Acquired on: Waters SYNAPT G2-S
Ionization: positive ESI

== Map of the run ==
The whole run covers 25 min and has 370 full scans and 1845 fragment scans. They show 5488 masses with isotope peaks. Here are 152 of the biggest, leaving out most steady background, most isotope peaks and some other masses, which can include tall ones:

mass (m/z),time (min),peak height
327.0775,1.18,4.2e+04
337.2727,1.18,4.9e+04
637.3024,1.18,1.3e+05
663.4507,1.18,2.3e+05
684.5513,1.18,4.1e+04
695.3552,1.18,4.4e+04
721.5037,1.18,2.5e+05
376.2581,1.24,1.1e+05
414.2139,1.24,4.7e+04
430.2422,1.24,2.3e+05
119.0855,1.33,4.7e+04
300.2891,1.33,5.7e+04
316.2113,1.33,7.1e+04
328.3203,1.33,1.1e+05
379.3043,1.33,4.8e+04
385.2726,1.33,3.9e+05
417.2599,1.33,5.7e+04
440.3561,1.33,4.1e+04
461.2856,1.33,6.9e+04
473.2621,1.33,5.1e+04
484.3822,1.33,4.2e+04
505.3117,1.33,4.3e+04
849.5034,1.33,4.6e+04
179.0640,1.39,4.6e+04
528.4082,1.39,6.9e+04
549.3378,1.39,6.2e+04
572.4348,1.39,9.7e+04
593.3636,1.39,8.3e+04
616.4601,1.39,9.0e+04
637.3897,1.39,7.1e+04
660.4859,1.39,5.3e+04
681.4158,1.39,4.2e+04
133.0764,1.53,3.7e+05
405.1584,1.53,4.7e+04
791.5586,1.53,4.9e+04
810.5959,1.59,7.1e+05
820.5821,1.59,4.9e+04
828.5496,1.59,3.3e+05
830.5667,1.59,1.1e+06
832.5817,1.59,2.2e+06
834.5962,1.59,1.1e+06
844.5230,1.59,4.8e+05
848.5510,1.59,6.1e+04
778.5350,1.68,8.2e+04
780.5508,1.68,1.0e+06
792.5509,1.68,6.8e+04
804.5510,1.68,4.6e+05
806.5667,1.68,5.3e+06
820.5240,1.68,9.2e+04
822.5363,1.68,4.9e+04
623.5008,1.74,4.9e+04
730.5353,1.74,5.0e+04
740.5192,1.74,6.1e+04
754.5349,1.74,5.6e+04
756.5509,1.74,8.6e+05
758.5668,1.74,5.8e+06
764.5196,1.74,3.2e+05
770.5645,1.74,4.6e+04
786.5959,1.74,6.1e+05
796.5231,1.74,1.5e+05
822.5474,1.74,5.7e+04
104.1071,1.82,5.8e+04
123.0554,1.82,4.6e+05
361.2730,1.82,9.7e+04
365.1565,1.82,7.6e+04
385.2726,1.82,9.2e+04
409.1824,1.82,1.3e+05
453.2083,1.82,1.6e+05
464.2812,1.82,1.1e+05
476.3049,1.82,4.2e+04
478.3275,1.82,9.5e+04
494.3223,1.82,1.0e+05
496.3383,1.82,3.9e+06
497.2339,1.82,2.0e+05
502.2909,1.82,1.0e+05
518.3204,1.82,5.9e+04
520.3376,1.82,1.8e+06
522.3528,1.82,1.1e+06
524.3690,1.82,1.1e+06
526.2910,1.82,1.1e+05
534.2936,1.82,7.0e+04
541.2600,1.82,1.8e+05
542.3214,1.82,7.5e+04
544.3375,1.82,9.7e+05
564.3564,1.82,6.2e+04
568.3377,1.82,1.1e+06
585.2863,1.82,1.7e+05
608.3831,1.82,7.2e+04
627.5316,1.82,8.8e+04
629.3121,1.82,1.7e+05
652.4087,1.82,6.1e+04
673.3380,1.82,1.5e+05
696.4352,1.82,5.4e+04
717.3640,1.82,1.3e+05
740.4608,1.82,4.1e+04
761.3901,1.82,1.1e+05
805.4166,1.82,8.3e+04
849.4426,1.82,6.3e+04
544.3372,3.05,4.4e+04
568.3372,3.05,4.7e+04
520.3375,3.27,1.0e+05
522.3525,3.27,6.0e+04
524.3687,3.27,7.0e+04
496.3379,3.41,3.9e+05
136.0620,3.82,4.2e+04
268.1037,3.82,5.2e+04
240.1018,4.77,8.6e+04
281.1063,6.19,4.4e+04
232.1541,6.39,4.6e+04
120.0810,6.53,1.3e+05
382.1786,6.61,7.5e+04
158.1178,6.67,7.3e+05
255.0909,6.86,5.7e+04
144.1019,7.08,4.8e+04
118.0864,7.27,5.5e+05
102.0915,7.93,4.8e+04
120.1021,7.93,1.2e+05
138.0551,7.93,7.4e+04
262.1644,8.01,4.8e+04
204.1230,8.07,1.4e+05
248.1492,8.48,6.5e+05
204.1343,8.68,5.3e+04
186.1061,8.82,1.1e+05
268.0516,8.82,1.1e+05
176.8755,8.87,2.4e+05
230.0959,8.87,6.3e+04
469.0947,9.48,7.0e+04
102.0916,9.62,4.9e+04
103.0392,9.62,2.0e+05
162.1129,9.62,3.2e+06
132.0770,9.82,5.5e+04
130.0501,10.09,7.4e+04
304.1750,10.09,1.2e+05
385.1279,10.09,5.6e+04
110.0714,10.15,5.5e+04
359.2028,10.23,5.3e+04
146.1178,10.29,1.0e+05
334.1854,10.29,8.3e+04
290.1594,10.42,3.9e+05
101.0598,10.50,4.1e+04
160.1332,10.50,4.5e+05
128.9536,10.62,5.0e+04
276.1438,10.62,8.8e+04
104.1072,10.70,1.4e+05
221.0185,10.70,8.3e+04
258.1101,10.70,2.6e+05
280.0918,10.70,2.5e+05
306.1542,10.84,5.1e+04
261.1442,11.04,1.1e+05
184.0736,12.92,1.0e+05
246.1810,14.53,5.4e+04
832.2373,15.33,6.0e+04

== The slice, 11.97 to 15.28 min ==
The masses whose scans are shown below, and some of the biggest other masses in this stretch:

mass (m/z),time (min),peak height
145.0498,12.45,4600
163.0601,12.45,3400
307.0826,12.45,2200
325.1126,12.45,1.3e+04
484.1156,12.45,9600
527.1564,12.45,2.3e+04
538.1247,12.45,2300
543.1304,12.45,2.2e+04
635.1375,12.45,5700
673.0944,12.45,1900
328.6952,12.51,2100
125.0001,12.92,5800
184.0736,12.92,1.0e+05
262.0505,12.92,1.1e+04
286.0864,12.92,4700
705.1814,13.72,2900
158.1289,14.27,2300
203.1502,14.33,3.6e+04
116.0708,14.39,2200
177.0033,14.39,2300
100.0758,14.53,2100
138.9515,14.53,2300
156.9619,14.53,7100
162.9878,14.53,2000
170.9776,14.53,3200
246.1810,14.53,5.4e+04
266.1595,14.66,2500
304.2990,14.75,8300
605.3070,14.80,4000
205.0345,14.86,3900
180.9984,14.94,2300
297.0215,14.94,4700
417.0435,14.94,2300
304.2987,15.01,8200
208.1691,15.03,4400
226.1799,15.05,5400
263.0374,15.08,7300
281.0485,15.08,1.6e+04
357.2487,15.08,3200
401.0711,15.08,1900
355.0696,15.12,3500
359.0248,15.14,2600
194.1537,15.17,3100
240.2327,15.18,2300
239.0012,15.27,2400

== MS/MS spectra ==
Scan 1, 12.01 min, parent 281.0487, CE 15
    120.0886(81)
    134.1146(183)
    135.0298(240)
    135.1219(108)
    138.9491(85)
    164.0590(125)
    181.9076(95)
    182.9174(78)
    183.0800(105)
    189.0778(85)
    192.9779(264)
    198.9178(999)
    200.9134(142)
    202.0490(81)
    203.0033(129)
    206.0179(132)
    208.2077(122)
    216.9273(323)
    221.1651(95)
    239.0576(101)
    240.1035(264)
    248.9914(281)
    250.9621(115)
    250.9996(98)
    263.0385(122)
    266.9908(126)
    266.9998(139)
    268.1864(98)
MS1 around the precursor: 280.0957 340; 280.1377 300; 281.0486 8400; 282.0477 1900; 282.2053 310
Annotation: Mass differences fit H2O to 263.0385, C2H5NO2 to 206.0179, C6H6 to 203.0033. No formula scored well. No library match.

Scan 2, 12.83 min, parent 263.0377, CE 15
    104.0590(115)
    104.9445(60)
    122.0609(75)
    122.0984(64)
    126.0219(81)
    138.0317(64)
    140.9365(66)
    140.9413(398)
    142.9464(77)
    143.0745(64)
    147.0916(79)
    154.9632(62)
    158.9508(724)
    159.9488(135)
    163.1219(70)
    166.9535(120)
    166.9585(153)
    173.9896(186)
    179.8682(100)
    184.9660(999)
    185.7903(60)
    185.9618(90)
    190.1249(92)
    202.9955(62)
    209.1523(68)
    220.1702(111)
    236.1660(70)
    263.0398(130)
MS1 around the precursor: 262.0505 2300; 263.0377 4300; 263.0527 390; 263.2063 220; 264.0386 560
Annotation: No formula scored well. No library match.

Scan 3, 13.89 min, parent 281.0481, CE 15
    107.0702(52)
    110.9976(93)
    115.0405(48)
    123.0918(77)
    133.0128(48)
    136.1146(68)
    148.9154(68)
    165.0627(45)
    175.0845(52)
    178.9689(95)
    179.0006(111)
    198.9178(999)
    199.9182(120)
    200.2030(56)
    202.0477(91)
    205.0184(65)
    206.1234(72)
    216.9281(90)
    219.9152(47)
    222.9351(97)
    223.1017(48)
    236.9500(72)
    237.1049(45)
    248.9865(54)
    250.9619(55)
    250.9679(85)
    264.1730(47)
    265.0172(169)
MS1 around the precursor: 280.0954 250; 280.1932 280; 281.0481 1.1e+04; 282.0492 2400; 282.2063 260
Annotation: No formula scored well. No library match.

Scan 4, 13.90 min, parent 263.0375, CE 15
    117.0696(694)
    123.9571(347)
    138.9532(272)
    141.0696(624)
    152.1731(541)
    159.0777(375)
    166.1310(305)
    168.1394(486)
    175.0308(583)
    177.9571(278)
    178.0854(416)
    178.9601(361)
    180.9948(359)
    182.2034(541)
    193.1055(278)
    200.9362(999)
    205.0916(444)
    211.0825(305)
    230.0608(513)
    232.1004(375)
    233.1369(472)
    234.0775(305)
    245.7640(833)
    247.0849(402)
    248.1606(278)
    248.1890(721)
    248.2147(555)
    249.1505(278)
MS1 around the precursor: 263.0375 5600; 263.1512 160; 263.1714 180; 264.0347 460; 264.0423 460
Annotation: Fragments with one fitting formula: 141.0696 C11H9+, 117.0696 C9H9+. No formula scored well. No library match.

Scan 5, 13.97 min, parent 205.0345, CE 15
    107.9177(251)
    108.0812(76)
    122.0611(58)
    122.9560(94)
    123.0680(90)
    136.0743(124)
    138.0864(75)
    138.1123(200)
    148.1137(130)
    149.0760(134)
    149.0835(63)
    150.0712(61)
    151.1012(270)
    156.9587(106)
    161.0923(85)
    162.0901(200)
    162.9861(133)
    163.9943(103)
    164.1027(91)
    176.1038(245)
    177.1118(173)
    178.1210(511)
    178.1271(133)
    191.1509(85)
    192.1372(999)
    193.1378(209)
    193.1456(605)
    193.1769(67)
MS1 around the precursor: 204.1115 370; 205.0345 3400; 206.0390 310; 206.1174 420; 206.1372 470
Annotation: No formula scored well. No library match.

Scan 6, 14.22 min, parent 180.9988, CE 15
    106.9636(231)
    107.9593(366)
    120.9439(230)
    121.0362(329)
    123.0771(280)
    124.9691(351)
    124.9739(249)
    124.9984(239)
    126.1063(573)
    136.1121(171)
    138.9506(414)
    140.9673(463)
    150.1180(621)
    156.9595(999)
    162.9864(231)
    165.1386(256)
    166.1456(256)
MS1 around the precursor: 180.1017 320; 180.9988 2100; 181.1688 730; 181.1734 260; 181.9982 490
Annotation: No formula scored well. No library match. The spectrum may be mixed.

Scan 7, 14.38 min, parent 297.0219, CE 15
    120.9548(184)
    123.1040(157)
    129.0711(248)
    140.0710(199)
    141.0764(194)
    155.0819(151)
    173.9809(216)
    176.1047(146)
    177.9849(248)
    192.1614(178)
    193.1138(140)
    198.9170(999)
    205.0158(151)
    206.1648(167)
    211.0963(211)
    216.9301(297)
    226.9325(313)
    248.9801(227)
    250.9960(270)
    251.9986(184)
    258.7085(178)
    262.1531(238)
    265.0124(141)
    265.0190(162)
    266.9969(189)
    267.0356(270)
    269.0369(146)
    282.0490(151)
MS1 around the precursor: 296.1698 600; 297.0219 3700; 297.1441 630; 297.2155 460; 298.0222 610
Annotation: Fragments with one fitting formula: 141.0764 C5H9N4O+. No formula scored well. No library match.

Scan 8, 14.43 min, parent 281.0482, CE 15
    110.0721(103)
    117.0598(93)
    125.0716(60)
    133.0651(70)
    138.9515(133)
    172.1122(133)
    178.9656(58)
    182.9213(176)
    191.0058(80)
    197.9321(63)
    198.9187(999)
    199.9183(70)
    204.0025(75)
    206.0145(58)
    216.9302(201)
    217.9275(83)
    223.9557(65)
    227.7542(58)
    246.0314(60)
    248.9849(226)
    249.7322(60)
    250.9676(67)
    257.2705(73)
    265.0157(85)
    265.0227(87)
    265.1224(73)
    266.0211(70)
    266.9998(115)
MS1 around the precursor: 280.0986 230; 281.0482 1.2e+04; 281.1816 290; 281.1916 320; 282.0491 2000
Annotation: No formula scored well. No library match.

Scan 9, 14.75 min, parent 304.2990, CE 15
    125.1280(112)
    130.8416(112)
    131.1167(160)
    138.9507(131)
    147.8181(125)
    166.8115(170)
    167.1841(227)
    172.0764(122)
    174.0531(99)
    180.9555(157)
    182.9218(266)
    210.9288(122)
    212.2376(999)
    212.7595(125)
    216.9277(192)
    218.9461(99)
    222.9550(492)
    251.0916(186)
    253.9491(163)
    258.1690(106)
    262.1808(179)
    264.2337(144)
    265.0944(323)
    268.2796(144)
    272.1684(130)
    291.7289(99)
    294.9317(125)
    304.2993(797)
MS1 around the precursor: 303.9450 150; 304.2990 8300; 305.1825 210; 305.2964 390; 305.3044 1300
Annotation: Tentatively Benzododecinium, CCCCCCCCCCCC[N+](C)(C)Cc1ccccc1 or a related isomer (C21H38N, [M]+). Much of the strong signal is not assigned to this ion.

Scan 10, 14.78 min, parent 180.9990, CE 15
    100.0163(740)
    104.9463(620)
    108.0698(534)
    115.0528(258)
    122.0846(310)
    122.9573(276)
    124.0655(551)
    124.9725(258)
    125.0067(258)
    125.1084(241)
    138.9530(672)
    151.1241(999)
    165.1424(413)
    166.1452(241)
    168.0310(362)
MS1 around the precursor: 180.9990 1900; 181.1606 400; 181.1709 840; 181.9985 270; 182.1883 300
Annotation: Mass differences fit C3H6 to 138.9530. No formula scored well. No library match. The spectrum may be mixed.

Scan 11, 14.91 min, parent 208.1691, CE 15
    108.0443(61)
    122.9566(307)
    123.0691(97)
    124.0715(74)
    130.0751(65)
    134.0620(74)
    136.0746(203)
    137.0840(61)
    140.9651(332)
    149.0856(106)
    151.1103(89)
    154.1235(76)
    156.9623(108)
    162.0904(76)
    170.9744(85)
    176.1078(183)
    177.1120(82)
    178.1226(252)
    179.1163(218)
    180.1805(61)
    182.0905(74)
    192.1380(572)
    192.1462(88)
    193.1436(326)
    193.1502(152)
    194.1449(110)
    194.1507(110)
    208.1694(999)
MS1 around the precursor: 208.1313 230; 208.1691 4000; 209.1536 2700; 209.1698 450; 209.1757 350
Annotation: Ion formula probably C13H22NO+.

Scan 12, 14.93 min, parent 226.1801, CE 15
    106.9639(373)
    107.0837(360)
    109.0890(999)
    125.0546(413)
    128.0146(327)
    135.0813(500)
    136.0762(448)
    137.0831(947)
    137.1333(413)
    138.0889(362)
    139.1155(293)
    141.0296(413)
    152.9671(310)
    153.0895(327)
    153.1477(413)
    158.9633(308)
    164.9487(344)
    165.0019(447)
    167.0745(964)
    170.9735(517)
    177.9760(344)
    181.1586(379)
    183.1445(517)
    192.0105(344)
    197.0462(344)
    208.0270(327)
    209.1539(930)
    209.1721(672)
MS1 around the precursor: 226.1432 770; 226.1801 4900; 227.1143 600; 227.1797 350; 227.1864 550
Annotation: Ion formula probably C13H24NO2+. Much of the strong signal is not assigned to this ion.

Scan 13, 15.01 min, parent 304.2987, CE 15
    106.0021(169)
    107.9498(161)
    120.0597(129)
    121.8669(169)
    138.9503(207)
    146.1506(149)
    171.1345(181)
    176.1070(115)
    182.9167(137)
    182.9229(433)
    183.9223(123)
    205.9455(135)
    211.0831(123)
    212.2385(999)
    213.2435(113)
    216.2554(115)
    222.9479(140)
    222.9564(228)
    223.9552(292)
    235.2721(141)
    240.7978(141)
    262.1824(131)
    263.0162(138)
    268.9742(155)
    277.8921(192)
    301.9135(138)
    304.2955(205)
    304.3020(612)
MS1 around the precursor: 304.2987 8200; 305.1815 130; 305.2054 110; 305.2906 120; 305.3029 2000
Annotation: Tentatively Benzododecinium, CCCCCCCCCCCC[N+](C)(C)Cc1ccccc1 or a related isomer (C21H38N, [M]+). Much of the strong signal is not assigned to this ion.

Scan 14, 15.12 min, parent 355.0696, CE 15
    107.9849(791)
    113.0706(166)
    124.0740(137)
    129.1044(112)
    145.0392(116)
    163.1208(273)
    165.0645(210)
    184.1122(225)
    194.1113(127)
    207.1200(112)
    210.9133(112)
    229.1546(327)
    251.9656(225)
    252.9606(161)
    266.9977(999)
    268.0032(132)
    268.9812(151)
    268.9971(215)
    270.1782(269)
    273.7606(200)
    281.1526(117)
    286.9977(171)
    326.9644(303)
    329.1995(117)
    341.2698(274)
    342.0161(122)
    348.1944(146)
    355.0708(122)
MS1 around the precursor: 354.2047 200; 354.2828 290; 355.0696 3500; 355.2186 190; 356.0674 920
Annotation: Fragments with one fitting formula: 113.0706 C5H9N2O+. No formula scored well. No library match.

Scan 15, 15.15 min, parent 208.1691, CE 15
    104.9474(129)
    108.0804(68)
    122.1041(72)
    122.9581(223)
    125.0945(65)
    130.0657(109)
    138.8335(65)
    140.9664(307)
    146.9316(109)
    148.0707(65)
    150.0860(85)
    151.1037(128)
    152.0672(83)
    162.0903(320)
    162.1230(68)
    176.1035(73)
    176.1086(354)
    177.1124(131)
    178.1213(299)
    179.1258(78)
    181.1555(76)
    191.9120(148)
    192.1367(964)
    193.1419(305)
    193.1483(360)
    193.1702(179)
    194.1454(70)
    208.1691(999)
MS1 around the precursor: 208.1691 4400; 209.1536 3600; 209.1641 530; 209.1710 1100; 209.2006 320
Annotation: Ion formula probably C13H22NO+. Much of the strong signal is not assigned to this ion.

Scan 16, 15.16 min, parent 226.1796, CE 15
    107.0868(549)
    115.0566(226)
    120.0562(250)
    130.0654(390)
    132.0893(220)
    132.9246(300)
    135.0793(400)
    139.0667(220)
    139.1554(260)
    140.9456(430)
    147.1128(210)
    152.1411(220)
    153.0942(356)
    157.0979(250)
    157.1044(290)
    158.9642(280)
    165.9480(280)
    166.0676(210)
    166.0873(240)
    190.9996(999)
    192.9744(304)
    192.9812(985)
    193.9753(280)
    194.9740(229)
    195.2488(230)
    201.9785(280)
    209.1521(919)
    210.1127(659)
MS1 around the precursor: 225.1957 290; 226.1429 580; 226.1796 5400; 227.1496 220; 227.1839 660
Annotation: Ion formula probably C13H24NO2+. Much of the strong signal is not assigned to this ion.

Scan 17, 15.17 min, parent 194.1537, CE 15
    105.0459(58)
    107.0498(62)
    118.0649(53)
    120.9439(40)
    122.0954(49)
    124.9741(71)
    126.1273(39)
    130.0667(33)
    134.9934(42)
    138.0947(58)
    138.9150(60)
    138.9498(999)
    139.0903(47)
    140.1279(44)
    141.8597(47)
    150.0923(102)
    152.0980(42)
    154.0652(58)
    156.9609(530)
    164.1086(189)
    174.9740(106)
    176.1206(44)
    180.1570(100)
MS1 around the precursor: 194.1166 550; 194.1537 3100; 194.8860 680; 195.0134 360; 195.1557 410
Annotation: Fragments with one fitting formula: 150.0923 C9H12NO+, 107.0498 C7H7O+. No formula scored well. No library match.

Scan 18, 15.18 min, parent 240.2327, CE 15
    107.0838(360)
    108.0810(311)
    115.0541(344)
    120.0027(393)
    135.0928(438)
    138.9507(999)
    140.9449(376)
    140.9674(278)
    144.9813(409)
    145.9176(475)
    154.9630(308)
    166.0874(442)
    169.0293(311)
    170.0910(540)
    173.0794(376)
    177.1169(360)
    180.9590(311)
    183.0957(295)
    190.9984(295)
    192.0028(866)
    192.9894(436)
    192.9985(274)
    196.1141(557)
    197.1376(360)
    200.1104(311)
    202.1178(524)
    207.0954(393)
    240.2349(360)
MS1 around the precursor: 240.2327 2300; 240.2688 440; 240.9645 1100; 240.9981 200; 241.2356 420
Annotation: No formula scored well. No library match. The spectrum may be mixed.

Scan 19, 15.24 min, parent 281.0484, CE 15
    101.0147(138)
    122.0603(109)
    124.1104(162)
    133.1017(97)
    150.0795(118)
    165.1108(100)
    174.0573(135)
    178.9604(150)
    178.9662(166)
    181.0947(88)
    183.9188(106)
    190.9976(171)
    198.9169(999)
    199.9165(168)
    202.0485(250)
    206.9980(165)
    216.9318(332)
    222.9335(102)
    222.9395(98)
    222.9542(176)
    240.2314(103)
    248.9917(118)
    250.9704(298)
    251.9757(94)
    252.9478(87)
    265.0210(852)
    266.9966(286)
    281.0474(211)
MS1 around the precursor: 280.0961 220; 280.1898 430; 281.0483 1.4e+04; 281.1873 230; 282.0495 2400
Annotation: No formula scored well. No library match.

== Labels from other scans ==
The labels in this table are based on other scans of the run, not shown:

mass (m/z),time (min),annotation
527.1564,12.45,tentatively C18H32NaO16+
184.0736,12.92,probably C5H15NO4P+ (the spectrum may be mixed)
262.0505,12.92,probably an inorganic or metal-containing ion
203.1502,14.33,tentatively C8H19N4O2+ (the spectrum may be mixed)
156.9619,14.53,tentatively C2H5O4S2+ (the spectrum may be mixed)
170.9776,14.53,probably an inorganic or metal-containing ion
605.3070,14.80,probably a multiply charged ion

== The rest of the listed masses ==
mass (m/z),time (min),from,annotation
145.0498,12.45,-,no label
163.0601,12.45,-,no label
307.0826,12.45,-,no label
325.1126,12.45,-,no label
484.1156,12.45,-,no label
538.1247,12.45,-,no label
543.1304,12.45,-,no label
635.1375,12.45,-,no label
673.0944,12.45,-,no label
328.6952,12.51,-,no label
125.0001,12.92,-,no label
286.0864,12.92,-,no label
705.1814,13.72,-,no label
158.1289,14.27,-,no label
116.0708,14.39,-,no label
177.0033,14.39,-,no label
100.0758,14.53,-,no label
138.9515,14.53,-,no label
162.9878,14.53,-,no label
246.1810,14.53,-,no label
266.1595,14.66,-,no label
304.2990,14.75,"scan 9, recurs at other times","tentatively Benzododecinium or an isomer, C21H38N [M]+ (the spectrum may be mixed), usually a lab contaminant (perhaps background, or a peak's tail)"
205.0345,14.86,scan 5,no label
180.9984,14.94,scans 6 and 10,no label
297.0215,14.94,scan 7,no label
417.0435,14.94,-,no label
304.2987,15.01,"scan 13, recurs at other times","tentatively Benzododecinium or an isomer, C21H38N [M]+ (the spectrum may be mixed), usually a lab contaminant (perhaps background, or a peak's tail)"
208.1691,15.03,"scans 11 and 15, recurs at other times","tentatively C13H22NO+ (perhaps background, or a peak's tail)"
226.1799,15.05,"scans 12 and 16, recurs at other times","tentatively C13H24NO2+ (the spectrum may be mixed) (perhaps background, or a peak's tail)"
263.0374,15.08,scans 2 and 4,no label
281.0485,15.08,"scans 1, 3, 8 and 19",no label
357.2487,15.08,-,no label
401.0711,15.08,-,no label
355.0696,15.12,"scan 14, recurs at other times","no label (perhaps background, or a peak's tail)"
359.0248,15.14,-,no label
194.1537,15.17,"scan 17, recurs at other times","no label (perhaps background, or a peak's tail)"
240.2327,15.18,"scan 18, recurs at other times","no label (perhaps background, or a peak's tail)"
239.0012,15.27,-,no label